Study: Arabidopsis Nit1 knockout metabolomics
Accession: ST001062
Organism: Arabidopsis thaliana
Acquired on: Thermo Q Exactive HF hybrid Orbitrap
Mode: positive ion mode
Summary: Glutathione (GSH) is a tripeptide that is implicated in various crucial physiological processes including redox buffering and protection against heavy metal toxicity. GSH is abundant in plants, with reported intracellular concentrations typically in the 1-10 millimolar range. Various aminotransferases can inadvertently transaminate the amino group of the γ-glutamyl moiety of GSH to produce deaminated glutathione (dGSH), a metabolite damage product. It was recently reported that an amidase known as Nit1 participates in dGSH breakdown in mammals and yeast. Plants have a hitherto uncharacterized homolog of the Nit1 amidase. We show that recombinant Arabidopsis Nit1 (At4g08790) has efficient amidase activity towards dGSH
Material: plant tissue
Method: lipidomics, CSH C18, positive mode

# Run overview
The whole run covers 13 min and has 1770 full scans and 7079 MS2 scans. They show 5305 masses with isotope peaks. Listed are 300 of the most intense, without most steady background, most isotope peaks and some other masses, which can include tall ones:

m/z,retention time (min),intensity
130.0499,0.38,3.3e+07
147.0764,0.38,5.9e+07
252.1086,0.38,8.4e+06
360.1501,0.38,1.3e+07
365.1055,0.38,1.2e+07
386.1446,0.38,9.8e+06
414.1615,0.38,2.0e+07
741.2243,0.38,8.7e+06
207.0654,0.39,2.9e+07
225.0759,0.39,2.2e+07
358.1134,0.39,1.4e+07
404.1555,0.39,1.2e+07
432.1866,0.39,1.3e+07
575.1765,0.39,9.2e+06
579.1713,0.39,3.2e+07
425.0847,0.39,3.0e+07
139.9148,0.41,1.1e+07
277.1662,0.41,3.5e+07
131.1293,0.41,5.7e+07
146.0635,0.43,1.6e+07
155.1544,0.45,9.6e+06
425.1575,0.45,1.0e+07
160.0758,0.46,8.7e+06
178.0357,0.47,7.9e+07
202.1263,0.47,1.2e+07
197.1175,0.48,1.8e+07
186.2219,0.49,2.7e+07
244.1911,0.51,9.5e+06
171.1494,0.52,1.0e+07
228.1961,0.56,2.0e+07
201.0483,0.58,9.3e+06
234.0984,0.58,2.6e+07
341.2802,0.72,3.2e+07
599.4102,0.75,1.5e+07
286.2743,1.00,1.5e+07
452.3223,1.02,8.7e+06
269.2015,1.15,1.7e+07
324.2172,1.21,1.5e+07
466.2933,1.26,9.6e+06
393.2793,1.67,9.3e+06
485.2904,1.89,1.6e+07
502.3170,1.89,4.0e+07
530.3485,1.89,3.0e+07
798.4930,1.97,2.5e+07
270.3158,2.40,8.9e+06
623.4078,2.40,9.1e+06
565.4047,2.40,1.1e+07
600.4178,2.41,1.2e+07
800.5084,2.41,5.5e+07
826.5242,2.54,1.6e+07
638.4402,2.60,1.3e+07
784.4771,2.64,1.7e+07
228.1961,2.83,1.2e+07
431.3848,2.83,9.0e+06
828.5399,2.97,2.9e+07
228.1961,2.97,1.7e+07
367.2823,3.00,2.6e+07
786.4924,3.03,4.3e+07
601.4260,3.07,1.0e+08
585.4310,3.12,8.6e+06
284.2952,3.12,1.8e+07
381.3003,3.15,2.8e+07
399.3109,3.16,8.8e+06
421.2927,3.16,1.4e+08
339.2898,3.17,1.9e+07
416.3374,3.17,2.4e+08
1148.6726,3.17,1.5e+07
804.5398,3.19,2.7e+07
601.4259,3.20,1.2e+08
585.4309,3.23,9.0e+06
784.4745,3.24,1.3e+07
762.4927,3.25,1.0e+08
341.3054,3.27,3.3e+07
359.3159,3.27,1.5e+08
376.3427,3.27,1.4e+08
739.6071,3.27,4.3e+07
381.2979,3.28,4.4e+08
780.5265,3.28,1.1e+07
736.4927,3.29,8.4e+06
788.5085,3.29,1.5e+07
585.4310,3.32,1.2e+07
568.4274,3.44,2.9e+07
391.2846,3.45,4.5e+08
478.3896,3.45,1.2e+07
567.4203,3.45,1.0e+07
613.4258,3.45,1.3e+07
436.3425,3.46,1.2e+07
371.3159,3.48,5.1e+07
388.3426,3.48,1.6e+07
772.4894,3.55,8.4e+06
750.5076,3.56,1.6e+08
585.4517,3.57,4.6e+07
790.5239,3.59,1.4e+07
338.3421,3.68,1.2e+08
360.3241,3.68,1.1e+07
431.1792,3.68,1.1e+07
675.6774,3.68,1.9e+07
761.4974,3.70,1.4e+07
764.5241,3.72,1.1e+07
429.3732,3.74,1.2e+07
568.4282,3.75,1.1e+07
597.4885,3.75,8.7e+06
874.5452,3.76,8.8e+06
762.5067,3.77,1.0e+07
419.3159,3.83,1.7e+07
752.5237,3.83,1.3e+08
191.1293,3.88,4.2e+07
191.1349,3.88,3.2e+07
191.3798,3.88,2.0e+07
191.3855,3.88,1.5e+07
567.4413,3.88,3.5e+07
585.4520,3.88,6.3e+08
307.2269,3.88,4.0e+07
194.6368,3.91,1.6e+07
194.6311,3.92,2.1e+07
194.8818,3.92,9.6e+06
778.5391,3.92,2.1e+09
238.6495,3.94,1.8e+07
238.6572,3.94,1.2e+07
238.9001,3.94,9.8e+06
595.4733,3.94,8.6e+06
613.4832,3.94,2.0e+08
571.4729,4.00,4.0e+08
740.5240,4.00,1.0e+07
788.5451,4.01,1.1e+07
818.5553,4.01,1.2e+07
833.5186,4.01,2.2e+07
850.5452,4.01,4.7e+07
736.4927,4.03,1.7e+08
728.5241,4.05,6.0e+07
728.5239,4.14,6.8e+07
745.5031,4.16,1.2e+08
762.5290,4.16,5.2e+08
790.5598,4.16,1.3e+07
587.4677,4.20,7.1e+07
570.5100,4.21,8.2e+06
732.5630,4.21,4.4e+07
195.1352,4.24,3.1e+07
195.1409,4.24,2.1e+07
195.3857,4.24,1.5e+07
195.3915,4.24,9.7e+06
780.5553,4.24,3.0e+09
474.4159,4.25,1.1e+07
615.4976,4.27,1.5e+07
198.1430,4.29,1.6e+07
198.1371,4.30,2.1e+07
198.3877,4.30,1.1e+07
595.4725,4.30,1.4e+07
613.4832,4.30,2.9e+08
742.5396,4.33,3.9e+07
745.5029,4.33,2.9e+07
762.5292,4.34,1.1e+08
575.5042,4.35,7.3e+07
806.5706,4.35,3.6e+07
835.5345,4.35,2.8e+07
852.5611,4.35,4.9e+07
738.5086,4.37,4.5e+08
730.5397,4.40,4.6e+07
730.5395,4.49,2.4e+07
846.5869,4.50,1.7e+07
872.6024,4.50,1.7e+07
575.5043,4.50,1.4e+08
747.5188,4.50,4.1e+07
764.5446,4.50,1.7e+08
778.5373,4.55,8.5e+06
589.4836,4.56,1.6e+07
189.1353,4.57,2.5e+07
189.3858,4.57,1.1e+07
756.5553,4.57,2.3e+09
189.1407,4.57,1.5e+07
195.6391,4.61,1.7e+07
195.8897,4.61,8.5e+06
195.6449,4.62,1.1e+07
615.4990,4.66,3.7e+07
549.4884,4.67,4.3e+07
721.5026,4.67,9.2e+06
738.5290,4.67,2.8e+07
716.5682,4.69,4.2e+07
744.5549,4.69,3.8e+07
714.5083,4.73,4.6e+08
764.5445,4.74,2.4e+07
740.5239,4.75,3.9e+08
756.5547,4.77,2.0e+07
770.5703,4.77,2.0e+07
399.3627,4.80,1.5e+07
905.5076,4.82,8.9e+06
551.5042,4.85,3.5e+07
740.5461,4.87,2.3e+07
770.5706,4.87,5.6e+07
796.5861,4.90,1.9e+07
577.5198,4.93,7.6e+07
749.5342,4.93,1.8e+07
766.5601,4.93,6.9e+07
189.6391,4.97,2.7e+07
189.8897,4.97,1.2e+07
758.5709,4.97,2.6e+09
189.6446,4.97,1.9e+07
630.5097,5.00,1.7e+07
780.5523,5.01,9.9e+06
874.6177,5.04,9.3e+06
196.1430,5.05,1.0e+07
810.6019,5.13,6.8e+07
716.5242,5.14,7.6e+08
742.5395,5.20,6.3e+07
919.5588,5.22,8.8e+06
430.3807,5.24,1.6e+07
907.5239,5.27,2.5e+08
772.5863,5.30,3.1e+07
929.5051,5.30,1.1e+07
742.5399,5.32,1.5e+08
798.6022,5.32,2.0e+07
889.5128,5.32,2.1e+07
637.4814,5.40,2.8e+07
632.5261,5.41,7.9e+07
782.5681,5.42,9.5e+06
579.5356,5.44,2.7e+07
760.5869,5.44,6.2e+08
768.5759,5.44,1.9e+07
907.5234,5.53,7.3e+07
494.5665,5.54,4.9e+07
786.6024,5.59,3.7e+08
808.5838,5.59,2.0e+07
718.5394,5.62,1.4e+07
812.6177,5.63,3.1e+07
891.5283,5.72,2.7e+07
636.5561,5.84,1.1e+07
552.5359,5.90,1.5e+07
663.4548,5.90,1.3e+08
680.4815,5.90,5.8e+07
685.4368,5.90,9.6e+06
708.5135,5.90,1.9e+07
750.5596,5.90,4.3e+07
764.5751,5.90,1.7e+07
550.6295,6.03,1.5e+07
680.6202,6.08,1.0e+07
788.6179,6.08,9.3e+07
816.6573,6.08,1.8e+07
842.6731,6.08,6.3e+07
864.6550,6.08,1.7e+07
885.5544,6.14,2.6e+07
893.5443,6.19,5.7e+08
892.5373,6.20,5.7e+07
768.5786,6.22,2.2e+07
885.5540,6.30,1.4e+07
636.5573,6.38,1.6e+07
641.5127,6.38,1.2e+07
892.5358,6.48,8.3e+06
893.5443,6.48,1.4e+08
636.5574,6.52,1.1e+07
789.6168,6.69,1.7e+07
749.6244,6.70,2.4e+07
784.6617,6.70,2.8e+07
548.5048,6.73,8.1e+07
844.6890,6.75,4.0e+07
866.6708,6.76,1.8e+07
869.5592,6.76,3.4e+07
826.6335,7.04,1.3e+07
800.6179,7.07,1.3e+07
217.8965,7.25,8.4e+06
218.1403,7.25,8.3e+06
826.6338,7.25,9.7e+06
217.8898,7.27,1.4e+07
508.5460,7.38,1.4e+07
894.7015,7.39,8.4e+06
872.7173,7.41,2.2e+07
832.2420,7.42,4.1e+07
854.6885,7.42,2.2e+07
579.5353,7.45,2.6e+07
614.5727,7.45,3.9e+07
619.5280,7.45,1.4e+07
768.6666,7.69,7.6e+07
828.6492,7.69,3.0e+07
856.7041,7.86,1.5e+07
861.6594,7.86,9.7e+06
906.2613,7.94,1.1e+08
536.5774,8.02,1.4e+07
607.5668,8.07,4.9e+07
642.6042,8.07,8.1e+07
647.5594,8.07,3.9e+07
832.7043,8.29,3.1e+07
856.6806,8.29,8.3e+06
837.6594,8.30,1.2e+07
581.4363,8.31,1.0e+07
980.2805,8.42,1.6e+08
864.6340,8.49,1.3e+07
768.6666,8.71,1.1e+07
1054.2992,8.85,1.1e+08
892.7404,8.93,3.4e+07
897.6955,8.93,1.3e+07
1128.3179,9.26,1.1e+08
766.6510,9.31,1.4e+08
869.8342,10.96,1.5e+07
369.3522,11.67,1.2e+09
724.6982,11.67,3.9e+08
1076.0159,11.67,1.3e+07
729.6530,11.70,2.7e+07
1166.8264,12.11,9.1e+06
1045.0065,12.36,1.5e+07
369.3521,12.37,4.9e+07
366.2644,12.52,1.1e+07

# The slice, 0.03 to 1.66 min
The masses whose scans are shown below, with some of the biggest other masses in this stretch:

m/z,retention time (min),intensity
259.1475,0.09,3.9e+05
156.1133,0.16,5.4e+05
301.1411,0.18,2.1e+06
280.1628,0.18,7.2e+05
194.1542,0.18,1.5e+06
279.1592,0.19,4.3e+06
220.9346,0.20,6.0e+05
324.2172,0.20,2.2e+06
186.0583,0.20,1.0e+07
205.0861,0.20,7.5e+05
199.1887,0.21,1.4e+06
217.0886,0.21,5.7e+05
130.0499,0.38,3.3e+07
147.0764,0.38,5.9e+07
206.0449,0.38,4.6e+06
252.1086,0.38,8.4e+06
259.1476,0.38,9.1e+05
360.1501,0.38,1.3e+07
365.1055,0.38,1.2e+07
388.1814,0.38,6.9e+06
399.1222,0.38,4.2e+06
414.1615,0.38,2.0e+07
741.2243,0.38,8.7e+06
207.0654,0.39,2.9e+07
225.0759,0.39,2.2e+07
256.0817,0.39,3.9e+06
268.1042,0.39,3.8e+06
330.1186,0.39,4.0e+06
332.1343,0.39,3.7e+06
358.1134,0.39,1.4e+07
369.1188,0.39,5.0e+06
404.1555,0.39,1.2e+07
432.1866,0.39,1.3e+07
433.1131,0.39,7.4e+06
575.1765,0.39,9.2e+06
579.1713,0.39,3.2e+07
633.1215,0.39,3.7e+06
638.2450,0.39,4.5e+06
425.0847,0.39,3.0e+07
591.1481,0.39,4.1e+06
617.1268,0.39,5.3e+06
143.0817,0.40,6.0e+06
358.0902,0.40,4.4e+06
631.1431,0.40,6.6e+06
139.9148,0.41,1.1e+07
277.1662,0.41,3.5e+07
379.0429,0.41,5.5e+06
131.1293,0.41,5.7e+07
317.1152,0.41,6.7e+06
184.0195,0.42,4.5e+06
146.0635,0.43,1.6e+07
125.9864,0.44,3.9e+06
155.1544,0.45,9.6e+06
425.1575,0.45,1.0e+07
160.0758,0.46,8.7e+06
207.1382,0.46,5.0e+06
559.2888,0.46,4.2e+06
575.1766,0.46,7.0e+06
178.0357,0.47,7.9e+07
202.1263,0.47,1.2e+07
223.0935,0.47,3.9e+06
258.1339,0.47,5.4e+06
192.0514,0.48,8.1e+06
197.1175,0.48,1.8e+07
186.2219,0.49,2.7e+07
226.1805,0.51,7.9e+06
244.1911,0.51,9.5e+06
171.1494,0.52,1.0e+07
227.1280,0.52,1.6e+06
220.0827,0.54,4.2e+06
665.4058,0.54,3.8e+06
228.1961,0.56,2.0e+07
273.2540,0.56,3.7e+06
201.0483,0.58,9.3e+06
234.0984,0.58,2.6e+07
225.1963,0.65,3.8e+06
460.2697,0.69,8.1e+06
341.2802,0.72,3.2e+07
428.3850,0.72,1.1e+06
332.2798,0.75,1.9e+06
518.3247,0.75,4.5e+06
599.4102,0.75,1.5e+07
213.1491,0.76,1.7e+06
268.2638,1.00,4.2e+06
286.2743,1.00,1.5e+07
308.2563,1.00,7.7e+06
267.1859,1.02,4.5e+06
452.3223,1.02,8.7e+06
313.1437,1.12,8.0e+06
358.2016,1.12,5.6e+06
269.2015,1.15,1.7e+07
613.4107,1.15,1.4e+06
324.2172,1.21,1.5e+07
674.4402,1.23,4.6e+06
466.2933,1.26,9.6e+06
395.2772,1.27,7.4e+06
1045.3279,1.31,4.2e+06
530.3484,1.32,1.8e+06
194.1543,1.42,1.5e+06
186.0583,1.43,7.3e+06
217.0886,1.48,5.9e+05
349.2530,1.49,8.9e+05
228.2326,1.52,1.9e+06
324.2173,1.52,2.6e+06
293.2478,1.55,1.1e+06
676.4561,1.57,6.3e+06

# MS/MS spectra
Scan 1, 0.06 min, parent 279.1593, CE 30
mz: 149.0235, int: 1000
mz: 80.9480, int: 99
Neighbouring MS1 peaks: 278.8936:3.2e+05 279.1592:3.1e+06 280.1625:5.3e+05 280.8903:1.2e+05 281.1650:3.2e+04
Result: Likely formula C16H22O4 ([M+H]+, ion C16H23O4+). Likely class: Benzene and substituted derivatives.
Candidates for C16H22O4 [M+H]+, with the chance of each: Dibutyl phthalate, CCCCOC(=O)c1ccccc1C(=O)OCCCC, p=41% | Diisobutyl phthalate, CC(C)COC(=O)c1ccccc1C(=O)OCC(C)C, p=5% | Octyl hydrogen phthalate, CCCCCCCCOC(=O)c1ccccc1C(=O)O, p=4% | other, p=50%
Peak assignments: m/z 149.0235 C8H5O3+ (loss of C8H18O)

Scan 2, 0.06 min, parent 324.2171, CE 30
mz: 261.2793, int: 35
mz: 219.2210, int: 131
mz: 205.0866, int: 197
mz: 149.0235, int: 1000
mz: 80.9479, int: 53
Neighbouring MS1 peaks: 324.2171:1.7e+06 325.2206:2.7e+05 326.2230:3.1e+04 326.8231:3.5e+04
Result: Likely formula C18H26O4 ([M+NH4]+, ion C18H30NO4+). Likely class: Benzene and substituted derivatives.
Candidates for C18H26O4 [M+NH4]+, with the chance of each: 1-O-butyl 2-O-hexyl benzene-1,2-dicarboxylate, CCCCCCOC(=O)c1ccccc1C(=O)OCCCC, p=12% | other, p=88%
Peak assignments: m/z 149.0235 C8H5O3+

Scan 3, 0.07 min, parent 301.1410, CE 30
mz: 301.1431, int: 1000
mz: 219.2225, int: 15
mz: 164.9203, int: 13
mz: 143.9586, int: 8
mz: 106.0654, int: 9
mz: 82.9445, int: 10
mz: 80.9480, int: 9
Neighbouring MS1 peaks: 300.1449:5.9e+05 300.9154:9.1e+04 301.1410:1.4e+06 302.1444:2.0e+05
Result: The ion is C16H22NaO4+. Another ion of the same compound would help confirm this.

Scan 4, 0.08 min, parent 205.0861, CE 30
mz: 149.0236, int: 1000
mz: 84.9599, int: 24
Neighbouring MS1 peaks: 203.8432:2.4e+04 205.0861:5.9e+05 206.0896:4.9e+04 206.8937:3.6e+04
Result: Ion formula probably C12H13O3+.
Peak assignments: m/z 149.0236 C8H5O3+ (loss of C4H8)

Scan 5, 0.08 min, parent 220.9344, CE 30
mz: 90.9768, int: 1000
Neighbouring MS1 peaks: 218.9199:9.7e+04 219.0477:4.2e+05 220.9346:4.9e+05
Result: Reads as inorganic or metal-containing ion.

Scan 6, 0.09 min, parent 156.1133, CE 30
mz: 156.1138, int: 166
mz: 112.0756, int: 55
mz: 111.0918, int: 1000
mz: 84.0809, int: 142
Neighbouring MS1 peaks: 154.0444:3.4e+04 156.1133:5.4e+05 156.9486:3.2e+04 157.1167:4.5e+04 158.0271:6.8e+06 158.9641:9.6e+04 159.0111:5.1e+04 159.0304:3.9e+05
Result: Likely formula C7H13N3O ([M+H]+, ion C7H14N3O+). Likely class: Carboxylic acids and derivatives.
Peak assignments: m/z 84.0809 C5H10N+ (loss of C2H4N2O) | m/z 111.0918 C6H11N2+ (loss of CH3NO) | m/z 112.0756 C6H10NO+ (loss of CH4N2) | m/z 156.1138 C7H14N3O+ (precursor)

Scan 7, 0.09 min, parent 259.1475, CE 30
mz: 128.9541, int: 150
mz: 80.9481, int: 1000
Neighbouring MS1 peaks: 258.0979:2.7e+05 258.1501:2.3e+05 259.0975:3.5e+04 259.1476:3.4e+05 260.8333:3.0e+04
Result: Ion formula probably C12H23N2O2S+. Another ion of the same compound would help confirm this.

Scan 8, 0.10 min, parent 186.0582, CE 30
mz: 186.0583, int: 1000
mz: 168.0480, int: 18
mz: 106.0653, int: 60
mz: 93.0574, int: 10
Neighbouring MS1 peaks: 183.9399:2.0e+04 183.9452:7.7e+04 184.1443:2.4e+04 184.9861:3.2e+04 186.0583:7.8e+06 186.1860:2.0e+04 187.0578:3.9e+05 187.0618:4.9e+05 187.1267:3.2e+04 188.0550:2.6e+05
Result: Ion formula probably C8H12NO2S+. The call may need more than this one scan.
Peak assignments: m/z 93.0574 C6H7N+• | m/z 106.0653 C7H8N+ (loss of CH4O2S) | m/z 168.0480 C8H10NOS+ (loss of H2O) | m/z 186.0583 C8H12NO2S+ (precursor)

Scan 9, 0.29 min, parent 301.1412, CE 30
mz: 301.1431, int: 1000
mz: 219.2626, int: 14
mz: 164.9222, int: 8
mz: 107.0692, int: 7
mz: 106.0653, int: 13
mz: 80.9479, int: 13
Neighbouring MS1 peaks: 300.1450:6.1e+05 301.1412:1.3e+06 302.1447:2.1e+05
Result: The ion is C16H22NaO4+. Another ion of the same compound would help confirm this.

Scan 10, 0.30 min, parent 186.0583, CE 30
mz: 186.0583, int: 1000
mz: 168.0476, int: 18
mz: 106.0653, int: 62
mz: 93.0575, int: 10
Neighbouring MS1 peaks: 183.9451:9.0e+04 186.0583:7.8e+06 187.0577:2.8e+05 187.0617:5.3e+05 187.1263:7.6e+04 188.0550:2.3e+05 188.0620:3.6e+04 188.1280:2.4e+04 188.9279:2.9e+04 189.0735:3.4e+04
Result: Ion formula probably C8H12NO2S+. The call may need more than this one scan.
Peak assignments: m/z 93.0575 C6H7N+• | m/z 106.0653 C7H8N+ (loss of CH4O2S) | m/z 168.0476 C8H10NOS+ (loss of H2O) | m/z 186.0583 C8H12NO2S+ (precursor)

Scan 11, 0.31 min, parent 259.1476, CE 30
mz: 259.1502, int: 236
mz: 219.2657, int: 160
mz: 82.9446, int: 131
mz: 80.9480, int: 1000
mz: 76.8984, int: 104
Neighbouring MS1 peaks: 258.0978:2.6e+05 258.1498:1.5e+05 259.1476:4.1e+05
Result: Ion formula probably C12H23N2O2S+. Another ion of the same compound would help confirm this.

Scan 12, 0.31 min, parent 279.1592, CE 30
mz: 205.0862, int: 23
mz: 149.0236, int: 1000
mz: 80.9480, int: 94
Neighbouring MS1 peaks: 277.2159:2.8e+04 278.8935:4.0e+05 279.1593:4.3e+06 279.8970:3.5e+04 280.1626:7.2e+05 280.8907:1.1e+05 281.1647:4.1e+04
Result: Tentatively Dibutyl phthalate, CCCCOC(=O)c1ccccc1C(=O)OCCCC or a related isomer (C16H22O4, [M+H]+). Likely class: Benzene and substituted derivatives.
Candidates for C16H22O4 [M+H]+, with the chance of each: Dibutyl phthalate, CCCCOC(=O)c1ccccc1C(=O)OCCCC, p=47% | Diisobutyl phthalate, CC(C)COC(=O)c1ccccc1C(=O)OCC(C)C, p=8% | Octyl hydrogen phthalate, CCCCCCCCOC(=O)c1ccccc1C(=O)O, p=5% | Butyl isobutyl phthalate, CCCCOC(=O)c1ccccc1C(=O)OCC(C)C, p=4% | other, p=36%
Peak assignments: m/z 149.0236 C8H5O3+ (loss of C8H18O)

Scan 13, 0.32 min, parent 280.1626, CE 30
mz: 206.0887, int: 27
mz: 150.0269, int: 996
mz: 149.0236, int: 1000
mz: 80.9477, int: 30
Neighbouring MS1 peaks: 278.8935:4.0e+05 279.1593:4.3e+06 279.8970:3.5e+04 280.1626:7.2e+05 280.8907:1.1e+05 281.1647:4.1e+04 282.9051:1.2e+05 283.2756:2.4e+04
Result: The ion is C16H23O4+. Likely class: Benzene and substituted derivatives. What was isolated is the M+1 isotope of that ion.

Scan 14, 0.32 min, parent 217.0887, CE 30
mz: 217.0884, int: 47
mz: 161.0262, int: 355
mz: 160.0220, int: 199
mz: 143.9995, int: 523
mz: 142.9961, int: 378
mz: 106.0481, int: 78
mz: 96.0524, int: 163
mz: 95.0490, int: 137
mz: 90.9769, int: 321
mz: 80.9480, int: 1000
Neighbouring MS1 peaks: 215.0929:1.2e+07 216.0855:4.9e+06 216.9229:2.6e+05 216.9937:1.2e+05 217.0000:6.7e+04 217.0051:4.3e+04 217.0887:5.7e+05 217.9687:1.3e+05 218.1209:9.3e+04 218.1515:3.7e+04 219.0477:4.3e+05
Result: Neutral losses: C4H8 to 161.0262. Small ions: 95.0490 C6H7O+.

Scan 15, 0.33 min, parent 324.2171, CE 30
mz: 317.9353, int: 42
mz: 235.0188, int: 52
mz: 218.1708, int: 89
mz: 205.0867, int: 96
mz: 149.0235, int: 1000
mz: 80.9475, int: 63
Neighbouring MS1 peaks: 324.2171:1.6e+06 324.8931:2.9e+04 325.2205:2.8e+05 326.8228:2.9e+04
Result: Likely formula C18H26O4 ([M+NH4]+, ion C18H30NO4+). Likely class: Benzene and substituted derivatives.
Candidates for C18H26O4 [M+NH4]+, with the chance of each: 1-O-butyl 2-O-hexyl benzene-1,2-dicarboxylate, CCCCCCOC(=O)c1ccccc1C(=O)OCCCC, p=12% | other, p=88%
Peak assignments: m/z 149.0235 C8H5O3+

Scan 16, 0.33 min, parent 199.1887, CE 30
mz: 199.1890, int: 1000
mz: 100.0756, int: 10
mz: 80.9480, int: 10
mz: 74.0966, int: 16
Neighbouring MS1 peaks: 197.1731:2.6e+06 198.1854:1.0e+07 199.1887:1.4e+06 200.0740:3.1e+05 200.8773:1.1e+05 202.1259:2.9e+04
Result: Ion formula probably C12H24NO+. What was isolated is the M+1 isotope of that ion.

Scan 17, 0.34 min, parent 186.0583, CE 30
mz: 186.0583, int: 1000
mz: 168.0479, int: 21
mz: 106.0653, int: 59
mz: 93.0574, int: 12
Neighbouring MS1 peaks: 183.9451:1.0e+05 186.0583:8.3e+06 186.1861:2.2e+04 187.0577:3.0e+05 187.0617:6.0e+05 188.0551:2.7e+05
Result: Ion formula probably C8H12NO2S+. The call may need more than this one scan.
Peak assignments: m/z 93.0574 C6H7N+• | m/z 106.0653 C7H8N+ (loss of CH4O2S) | m/z 168.0479 C8H10NOS+ (loss of H2O) | m/z 186.0583 C8H12NO2S+ (precursor)

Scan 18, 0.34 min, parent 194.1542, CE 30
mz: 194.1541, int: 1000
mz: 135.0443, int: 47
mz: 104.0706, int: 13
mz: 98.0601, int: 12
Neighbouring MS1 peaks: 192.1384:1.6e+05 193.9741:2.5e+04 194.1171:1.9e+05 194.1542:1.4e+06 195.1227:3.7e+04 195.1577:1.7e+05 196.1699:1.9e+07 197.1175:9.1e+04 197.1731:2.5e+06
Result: The ion is C12H20NO+. Another ion of the same compound would help confirm this.

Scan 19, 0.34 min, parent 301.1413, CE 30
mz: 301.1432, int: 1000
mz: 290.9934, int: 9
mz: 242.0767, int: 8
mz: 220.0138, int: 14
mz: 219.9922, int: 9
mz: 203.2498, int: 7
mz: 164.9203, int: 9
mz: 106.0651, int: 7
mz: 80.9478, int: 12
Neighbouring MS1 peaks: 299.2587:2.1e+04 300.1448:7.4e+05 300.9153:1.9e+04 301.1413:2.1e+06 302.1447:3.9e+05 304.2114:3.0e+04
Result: The ion is C16H22NaO4+. Another ion of the same compound would help confirm this.

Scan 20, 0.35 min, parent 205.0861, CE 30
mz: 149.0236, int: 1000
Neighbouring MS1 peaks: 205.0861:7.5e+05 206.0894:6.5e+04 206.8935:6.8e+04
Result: Ion formula probably C12H13O3+.
Peak assignments: m/z 149.0236 C8H5O3+ (loss of C4H8)

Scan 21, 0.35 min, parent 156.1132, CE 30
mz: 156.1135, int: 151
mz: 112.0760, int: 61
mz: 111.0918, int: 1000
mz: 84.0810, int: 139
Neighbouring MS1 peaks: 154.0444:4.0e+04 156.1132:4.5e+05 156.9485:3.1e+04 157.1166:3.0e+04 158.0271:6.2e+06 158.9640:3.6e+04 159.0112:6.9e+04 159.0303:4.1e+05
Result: Likely formula C7H13N3O ([M+H]+, ion C7H14N3O+). Likely class: Carboxylic acids and derivatives.
Peak assignments: m/z 84.0810 C5H10N+ (loss of C2H4N2O) | m/z 111.0918 C6H11N2+ (loss of CH3NO) | m/z 112.0760 C6H10NO+ (loss of CH4N2) | m/z 156.1135 C7H14N3O+ (precursor)

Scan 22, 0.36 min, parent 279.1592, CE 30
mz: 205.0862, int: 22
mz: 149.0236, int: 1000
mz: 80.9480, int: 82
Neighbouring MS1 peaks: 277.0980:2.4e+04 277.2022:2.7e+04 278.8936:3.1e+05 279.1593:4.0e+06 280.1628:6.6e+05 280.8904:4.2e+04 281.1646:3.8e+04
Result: Tentatively Dibutyl phthalate, CCCCOC(=O)c1ccccc1C(=O)OCCCC or a related isomer (C16H22O4, [M+H]+). Likely class: Benzene and substituted derivatives.
Candidates for C16H22O4 [M+H]+, with the chance of each: Dibutyl phthalate, CCCCOC(=O)c1ccccc1C(=O)OCCCC, p=47% | Diisobutyl phthalate, CC(C)COC(=O)c1ccccc1C(=O)OCC(C)C, p=8% | Octyl hydrogen phthalate, CCCCCCCCOC(=O)c1ccccc1C(=O)O, p=5% | Butyl isobutyl phthalate, CCCCOC(=O)c1ccccc1C(=O)OCC(C)C, p=4% | other, p=36%
Peak assignments: m/z 149.0236 C8H5O3+ (loss of C8H18O)

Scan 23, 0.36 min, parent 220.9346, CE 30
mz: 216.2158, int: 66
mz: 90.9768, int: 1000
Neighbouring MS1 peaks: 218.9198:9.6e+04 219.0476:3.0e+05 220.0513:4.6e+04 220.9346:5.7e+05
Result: Reads as inorganic or metal-containing ion.

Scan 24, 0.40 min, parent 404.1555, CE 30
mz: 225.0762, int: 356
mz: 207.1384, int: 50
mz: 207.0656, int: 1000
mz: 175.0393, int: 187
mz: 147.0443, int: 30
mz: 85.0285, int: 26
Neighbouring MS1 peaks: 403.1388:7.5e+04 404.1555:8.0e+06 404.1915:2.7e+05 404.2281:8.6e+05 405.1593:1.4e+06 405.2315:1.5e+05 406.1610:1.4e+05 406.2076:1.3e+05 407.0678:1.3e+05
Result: Likely formula C17H22O10 ([M+NH4]+, ion C17H26NO10+). Likely class: Organooxygen compounds.
Candidates for C17H22O10 [M+NH4]+, with the chance of each: Sinapic acid O-glucoside, COc1cc(C=CC(=O)O)cc(OC)c1OC1OC(CO)C(O)C(O)C1O, p=44% | Sinapoylhexoside, COc1cc(C=CC(=O)OC2OC(CO)C(O)C(O)C2O)cc(OC)c1O, p=40% | other, p=16%
Peak assignments: m/z 175.0393 C10H7O3+ | m/z 207.0656 C11H11O4+ (loss of C6H15NO6) | m/z 207.1384 C13H19O2+ (loss of C4H7NO8) | m/z 225.0762 C11H13O5+ (loss of C6H13NO5)

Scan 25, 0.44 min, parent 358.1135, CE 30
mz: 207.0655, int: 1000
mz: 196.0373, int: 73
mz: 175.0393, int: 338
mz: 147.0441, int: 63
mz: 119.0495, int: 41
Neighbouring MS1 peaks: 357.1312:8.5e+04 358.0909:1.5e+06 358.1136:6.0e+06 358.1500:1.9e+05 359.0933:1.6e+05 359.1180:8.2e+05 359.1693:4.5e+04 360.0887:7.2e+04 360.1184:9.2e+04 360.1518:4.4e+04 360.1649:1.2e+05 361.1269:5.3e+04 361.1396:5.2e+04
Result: The ion is C15H20NO9+. Likely class: Cinnamic acids and derivatives.
Peak assignments: m/z 119.0495 C8H7O+ | m/z 147.0441 C9H7O2+ | m/z 175.0393 C10H7O3+ (loss of C5H13NO6) | m/z 207.0655 C11H11O4+ (loss of C4H9NO5)

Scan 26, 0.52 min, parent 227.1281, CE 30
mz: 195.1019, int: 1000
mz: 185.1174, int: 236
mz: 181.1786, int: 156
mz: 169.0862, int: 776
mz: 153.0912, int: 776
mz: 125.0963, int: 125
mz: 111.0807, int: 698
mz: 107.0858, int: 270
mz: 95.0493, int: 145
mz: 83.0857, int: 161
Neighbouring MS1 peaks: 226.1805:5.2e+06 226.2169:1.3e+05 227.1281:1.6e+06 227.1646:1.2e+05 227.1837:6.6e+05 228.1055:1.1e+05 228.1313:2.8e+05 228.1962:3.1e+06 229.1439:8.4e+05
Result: The ion is C12H19O4+. Likely class: Keto acids and derivatives.
Peak assignments: m/z 83.0857 C6H11+ (loss of C6H8O4) | m/z 95.0493 C6H7O+ (loss of C6H12O3) | m/z 107.0858 C8H11+ (loss of C4H8O4) | m/z 111.0807 C7H11O+ (loss of C5H8O3) | m/z 125.0963 C8H13O+ (loss of C4H6O3) | m/z 153.0912 C9H13O2+ (loss of C3H6O2) | m/z 169.0862 C9H13O3+ (loss of C3H6O) | m/z 185.1174 C10H17O3+ (loss of C2H2O) | m/z 195.1019 C11H15O3+ (loss of CH4O)

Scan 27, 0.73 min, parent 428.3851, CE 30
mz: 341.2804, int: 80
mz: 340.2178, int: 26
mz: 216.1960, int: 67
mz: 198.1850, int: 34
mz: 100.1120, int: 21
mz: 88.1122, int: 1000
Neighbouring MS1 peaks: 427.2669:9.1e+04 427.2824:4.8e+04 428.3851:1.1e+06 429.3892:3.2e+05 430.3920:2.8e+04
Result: Formula C24H49N3O3 ([M+H]+), rings plus double bonds: 2. No structure assigned.
Peak assignments: m/z 88.1122 C5H14N+ | m/z 216.1960 C12H26NO2+ | m/z 341.2804 C19H37N2O3+ (loss of C5H13N)

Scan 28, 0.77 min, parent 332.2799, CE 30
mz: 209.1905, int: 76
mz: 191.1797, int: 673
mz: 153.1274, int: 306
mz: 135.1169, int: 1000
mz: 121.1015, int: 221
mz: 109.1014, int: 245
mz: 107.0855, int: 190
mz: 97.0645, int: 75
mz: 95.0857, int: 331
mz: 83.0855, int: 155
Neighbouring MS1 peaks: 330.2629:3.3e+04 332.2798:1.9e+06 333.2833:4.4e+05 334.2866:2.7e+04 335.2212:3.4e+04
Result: The ion is C18H38NO4+.
Peak assignments: m/z 83.0855 C6H11+ | m/z 95.0857 C7H11+ | m/z 97.0645 C6H9O+ | m/z 107.0855 C8H11+ | m/z 109.1014 C8H13+ | m/z 121.1015 C9H13+ | m/z 135.1169 C10H15+ | m/z 153.1274 C10H17O+

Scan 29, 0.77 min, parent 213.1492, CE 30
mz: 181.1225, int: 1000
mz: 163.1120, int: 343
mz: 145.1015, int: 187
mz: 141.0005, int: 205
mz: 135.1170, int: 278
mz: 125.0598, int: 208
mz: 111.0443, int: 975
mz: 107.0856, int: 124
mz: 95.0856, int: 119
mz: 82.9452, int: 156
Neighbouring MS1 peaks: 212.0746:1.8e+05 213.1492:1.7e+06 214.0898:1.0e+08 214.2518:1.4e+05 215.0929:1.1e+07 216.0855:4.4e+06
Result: The ion is C12H21O3+.
Peak assignments: m/z 95.0856 C7H11+ (loss of C5H10O3) | m/z 107.0856 C8H11+ (loss of C4H10O3) | m/z 111.0443 C6H7O2+ (loss of C6H14O) | m/z 125.0598 C7H9O2+ (loss of C5H12O) | m/z 135.1170 C10H15+ (loss of C2H6O3) | m/z 145.1015 C11H13+ | m/z 163.1120 C11H15O+ | m/z 181.1225 C11H17O2+ (loss of CH4O)

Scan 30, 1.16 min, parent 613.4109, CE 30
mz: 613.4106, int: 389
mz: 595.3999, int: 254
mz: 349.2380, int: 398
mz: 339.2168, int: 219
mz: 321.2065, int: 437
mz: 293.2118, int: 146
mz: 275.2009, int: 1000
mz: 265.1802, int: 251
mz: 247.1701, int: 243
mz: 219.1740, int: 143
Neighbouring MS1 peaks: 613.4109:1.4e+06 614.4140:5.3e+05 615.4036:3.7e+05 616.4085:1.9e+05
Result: The ion is C37H57O7+.
Peak assignments: m/z 219.1740 C15H23O+ | m/z 247.1701 C16H23O2+ | m/z 265.1802 C16H25O3+ | m/z 275.2009 C18H27O2+ | m/z 293.2118 C18H29O3+ | m/z 321.2065 C19H29O4+ | m/z 339.2168 C19H31O5+ | m/z 349.2380 C21H33O4+ | m/z 595.3999 C37H55O6+ (loss of H2O) | m/z 613.4106 C37H57O7+ (precursor)

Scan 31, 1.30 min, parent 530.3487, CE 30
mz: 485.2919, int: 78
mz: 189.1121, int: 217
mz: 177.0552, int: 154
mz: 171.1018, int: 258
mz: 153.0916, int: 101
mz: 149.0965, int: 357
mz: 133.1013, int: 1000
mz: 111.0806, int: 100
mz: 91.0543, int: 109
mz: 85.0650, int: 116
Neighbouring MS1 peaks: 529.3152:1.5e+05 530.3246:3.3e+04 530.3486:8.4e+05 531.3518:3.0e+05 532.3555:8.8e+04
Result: The ion is C31H48NO6+. Likely class: Benzene and substituted derivatives.
Peak assignments: m/z 85.0650 C5H9O+ | m/z 91.0543 C7H7+ | m/z 111.0806 C7H11O+ | m/z 133.1013 C10H13+ | m/z 149.0965 C10H13O+ | m/z 153.0916 C9H13O2+ | m/z 171.1018 C9H15O3+ | m/z 177.0552 C10H9O3+ | m/z 189.1121 C9H17O4+ | m/z 485.2919 C29H41O6+ (loss of C2H7N)

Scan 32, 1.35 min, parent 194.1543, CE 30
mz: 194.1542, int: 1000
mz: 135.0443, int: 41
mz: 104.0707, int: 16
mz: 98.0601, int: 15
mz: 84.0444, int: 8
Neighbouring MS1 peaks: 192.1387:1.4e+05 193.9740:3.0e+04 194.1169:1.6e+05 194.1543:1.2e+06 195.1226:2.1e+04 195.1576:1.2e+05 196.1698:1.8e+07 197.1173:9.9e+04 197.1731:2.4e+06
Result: Ion formula probably C12H20NO+. The call may need more than this one scan.

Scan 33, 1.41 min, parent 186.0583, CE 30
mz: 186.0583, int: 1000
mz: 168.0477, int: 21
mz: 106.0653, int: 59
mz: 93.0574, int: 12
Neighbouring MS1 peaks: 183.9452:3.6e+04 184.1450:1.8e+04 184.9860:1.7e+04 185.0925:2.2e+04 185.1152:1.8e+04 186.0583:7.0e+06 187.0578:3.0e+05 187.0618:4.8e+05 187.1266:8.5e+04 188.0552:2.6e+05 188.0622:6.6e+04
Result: Ion formula probably C8H12NO2S+. The call may need more than this one scan.
Peak assignments: m/z 93.0574 C6H7N+• | m/z 106.0653 C7H8N+ (loss of CH4O2S) | m/z 168.0477 C8H10NOS+ (loss of H2O) | m/z 186.0583 C8H12NO2S+ (precursor)

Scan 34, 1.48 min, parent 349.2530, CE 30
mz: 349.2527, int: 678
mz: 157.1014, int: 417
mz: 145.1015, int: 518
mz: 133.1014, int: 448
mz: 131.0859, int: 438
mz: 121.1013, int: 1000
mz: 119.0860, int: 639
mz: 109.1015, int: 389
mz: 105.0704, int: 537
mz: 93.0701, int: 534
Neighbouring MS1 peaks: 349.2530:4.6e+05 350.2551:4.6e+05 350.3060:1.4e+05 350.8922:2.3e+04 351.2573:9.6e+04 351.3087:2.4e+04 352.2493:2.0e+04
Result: Small ions: 157.1014 C12H13+, 145.1015 C11H13+, 133.1014 C10H13+, 131.0859 C10H11+, 121.1013 C9H13+, 119.0860 C9H11+, 109.1015 C8H13+, 105.0704 C8H9+, 93.0701 C7H9+.

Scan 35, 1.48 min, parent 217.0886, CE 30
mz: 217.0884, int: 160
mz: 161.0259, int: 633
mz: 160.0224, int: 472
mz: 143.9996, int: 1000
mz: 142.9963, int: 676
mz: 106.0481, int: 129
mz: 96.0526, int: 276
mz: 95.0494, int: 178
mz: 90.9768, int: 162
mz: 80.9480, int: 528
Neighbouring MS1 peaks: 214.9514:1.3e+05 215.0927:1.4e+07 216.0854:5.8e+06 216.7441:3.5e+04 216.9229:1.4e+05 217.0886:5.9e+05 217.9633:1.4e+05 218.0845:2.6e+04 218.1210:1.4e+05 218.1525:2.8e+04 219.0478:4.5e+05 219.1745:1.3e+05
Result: Neutral losses: C4H8 to 161.0259. Small ions: 95.0494 C6H7O+.

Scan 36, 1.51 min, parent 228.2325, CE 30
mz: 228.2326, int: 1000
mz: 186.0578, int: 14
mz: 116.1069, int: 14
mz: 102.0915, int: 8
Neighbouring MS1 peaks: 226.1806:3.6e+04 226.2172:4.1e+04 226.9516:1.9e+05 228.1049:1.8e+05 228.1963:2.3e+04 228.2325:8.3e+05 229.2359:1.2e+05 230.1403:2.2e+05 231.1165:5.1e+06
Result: Tentatively NN-Dimethyllauramide, CCCCCCCCCCCC(=O)N(C)C or a related isomer (C14H29NO, [M+H]+). Likely class: Fatty Acyls.
Peak assignments: m/z 102.0915 C5H12NO+ (loss of C9H18) | m/z 116.1069 C6H14NO+ (loss of C8H16) | m/z 228.2326 C14H30NO+ (precursor)

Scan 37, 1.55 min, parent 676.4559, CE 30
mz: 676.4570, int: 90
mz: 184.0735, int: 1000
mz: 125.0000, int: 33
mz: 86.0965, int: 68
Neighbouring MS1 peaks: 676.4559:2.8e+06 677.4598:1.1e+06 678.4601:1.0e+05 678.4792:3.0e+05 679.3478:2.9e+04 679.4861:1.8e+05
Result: Ion formula probably C35H67NO9P+.
Peak assignments: m/z 86.0965 C5H12N+ | m/z 184.0735 C5H15NO4P+ | m/z 676.4570 C35H67NO9P+ (precursor)

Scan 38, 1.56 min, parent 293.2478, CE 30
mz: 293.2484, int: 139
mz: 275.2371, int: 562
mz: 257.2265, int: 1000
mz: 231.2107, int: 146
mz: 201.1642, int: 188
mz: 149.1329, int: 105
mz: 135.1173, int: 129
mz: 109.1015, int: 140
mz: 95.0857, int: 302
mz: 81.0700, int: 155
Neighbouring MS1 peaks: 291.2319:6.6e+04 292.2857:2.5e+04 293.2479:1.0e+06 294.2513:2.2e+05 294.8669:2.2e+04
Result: Likely formula C19H32O2 ([M+H]+, ion C19H33O2+).
Peak assignments: m/z 81.0700 C6H9+ | m/z 95.0857 C7H11+ (loss of C12H22O2) | m/z 109.1015 C8H13+ (loss of C11H20O2) | m/z 135.1173 C10H15+ (loss of C9H18O2) | m/z 149.1329 C11H17+ (loss of C8H16O2) | m/z 231.2107 C17H27+ (loss of C2H6O2) | m/z 257.2265 C19H29+ (loss of 2 H2O) | m/z 275.2371 C19H31O+ (loss of H2O) | m/z 293.2484 C19H33O2+ (precursor)

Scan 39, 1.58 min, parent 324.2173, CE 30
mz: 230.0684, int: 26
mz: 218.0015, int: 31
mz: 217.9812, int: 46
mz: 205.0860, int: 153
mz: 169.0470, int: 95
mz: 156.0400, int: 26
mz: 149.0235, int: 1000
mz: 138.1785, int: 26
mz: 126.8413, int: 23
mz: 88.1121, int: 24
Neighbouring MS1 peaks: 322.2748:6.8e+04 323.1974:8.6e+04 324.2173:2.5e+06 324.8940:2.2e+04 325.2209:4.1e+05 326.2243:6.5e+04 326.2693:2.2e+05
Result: Likely formula C18H26O4 ([M+NH4]+, ion C18H30NO4+). Likely class: Benzene and substituted derivatives.
Candidates for C18H26O4 [M+NH4]+, with the chance of each: 1-O-butyl 2-O-hexyl benzene-1,2-dicarboxylate, CCCCCCOC(=O)c1ccccc1C(=O)OCCCC, p=12% | other, p=88%
Peak assignments: m/z 149.0235 C8H5O3+

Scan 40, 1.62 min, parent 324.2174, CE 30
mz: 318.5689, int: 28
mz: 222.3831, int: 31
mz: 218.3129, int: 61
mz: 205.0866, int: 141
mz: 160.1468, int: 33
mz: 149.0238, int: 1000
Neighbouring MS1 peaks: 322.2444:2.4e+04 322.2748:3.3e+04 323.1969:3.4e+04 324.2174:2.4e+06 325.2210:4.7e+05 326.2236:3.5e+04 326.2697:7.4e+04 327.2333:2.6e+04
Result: The ion is C18H30NO4+. Likely class: Benzene and substituted derivatives.
Candidates for C18H26O4 [M+NH4]+, with the chance of each: Dipentyl phthalate, CCCCCOC(=O)c1ccccc1C(=O)OCCCCC, p=10% | other, p=90%
Peak assignments: m/z 149.0238 C8H5O3+

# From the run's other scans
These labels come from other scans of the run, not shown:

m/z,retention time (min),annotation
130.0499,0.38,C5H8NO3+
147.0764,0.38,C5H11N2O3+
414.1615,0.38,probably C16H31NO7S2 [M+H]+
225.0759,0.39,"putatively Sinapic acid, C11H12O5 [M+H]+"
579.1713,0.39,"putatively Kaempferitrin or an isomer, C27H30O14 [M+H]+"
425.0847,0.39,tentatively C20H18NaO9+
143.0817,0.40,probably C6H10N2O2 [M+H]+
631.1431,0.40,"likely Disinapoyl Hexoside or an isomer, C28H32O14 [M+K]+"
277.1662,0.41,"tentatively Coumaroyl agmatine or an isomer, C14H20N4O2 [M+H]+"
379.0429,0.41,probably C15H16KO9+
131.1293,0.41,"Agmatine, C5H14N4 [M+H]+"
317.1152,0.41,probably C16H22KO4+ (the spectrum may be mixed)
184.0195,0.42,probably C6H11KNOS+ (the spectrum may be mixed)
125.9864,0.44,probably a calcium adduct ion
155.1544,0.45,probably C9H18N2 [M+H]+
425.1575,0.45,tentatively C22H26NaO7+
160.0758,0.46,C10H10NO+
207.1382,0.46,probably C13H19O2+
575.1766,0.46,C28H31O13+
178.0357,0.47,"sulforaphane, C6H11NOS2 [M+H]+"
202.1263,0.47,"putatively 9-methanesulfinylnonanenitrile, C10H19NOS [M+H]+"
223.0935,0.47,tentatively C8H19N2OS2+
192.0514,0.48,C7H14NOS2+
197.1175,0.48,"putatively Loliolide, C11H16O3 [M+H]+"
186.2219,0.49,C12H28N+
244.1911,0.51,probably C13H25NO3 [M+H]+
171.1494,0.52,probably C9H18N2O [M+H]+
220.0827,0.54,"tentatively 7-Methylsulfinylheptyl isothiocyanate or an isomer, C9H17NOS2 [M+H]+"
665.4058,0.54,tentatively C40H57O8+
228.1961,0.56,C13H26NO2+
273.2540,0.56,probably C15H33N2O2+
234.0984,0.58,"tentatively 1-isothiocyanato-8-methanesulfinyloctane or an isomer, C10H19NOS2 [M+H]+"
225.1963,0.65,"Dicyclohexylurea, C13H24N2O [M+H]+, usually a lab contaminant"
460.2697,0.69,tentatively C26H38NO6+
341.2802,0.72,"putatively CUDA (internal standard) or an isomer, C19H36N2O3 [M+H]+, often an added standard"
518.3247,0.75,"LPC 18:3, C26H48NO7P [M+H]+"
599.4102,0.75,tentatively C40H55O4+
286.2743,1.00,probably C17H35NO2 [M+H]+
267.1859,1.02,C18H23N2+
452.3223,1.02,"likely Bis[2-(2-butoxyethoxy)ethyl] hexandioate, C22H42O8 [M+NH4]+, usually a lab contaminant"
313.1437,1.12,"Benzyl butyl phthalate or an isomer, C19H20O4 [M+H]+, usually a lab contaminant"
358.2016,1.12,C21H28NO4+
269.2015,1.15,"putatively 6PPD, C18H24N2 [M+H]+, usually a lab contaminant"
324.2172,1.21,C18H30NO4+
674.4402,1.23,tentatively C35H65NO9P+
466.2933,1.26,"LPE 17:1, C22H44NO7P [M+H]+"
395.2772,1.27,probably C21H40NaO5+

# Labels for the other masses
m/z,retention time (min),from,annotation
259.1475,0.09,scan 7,tentatively C12H23N2O2S+
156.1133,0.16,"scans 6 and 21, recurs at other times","probably C7H13N3O [M+H]+ (perhaps background, or a peak's tail)"
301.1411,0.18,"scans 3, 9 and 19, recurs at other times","probably C16H22NaO4+ (perhaps background, or a peak's tail)"
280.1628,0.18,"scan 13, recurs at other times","perhaps an isotope peak of C16H23O4+ (perhaps background, or a peak's tail)"
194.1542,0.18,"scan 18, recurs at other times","probably C12H20NO+ (perhaps background, or a peak's tail)"
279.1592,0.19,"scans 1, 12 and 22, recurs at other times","tentatively Dibutyl phthalate or an isomer, C16H22O4 [M+H]+, usually a lab contaminant (perhaps background, or a peak's tail)"
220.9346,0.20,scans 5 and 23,probably an inorganic or metal-containing ion
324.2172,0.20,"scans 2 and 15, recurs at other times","probably C18H26O4 [M+NH4]+ (perhaps background, or a peak's tail)"
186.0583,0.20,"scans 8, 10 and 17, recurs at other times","tentatively C8H12NO2S+ (perhaps background, or a peak's tail)"
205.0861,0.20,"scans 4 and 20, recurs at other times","tentatively C12H13O3+ (perhaps background, or a peak's tail)"
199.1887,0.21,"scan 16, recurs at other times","perhaps an isotope peak of C12H24NO+ (perhaps background, or a peak's tail)"
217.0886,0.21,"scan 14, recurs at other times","not assigned (perhaps background, or a peak's tail)"
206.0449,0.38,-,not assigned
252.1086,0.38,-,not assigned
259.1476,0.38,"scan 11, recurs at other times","tentatively C12H23N2O2S+ (perhaps background, or a peak's tail)"
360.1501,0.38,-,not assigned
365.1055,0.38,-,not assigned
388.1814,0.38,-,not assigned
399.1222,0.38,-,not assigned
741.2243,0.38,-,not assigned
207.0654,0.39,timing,probably [M+H-H2O]+ of the molecule that gives 225.0759 (putatively Sinapic acid)
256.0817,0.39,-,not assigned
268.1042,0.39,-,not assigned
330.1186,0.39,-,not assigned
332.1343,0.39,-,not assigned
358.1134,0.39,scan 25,C15H20NO9+
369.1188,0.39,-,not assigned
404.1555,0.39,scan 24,probably C17H22O10 [M+NH4]+
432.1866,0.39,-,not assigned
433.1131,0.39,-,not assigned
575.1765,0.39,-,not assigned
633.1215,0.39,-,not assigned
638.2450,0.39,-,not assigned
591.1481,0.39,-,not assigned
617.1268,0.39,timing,probably [M+K]+ of the molecule that gives 579.1713 (putatively Kaempferitrin or an isomer)
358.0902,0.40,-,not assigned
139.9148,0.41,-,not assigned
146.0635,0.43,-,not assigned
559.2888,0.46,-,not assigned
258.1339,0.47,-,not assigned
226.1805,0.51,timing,probably [M+H-H2O]+ of the molecule that gives 244.1911 (C13H25NO3)
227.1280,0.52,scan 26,C12H19O4+
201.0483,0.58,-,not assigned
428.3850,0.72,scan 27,probably C24H49N3O3 [M+H]+
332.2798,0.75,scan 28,C18H38NO4+
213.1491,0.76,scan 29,C12H21O3+
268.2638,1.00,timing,probably [M+H-H2O]+ of the molecule that gives 286.2743 (C17H35NO2)
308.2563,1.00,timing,probably [M+Na]+ of the molecule that gives 286.2743 (C17H35NO2)
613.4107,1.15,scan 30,C37H57O7+
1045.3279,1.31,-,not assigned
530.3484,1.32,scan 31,C31H48NO6+
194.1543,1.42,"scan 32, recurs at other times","tentatively C12H20NO+ (perhaps background, or a peak's tail)"
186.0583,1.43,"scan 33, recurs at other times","tentatively C8H12NO2S+ (perhaps background, or a peak's tail)"
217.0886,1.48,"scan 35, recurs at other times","not assigned (perhaps background, or a peak's tail)"
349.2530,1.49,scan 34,not assigned
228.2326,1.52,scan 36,"tentatively NN-Dimethyllauramide or an isomer, C14H29NO [M+H]+, usually a lab contaminant"
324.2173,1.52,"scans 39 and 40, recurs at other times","probably C18H26O4 [M+NH4]+ (perhaps background, or a peak's tail)"
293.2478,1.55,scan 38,probably C19H32O2 [M+H]+
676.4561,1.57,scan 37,tentatively C35H67NO9P+

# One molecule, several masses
- At 0.39 min, 2 masses probably come from one molecule, putatively Kaempferitrin or an isomer (C27H30O14): 579.1713 [M+H]+ and 617.1268 [M+K]+.
- At 0.39 min, 2 masses probably come from one molecule, putatively Sinapic acid (C11H12O5): 225.0759 [M+H]+ and 207.0654 [M+H-H2O]+.
- At 0.51 min, 2 masses probably come from one molecule, C13H25NO3: 244.1911 [M+H]+ and 226.1805 [M+H-H2O]+.
- At 1.00 min, 3 masses probably come from one molecule, C17H35NO2: 286.2743 [M+H]+, 308.2563 [M+Na]+ and 268.2638 [M+H-H2O]+.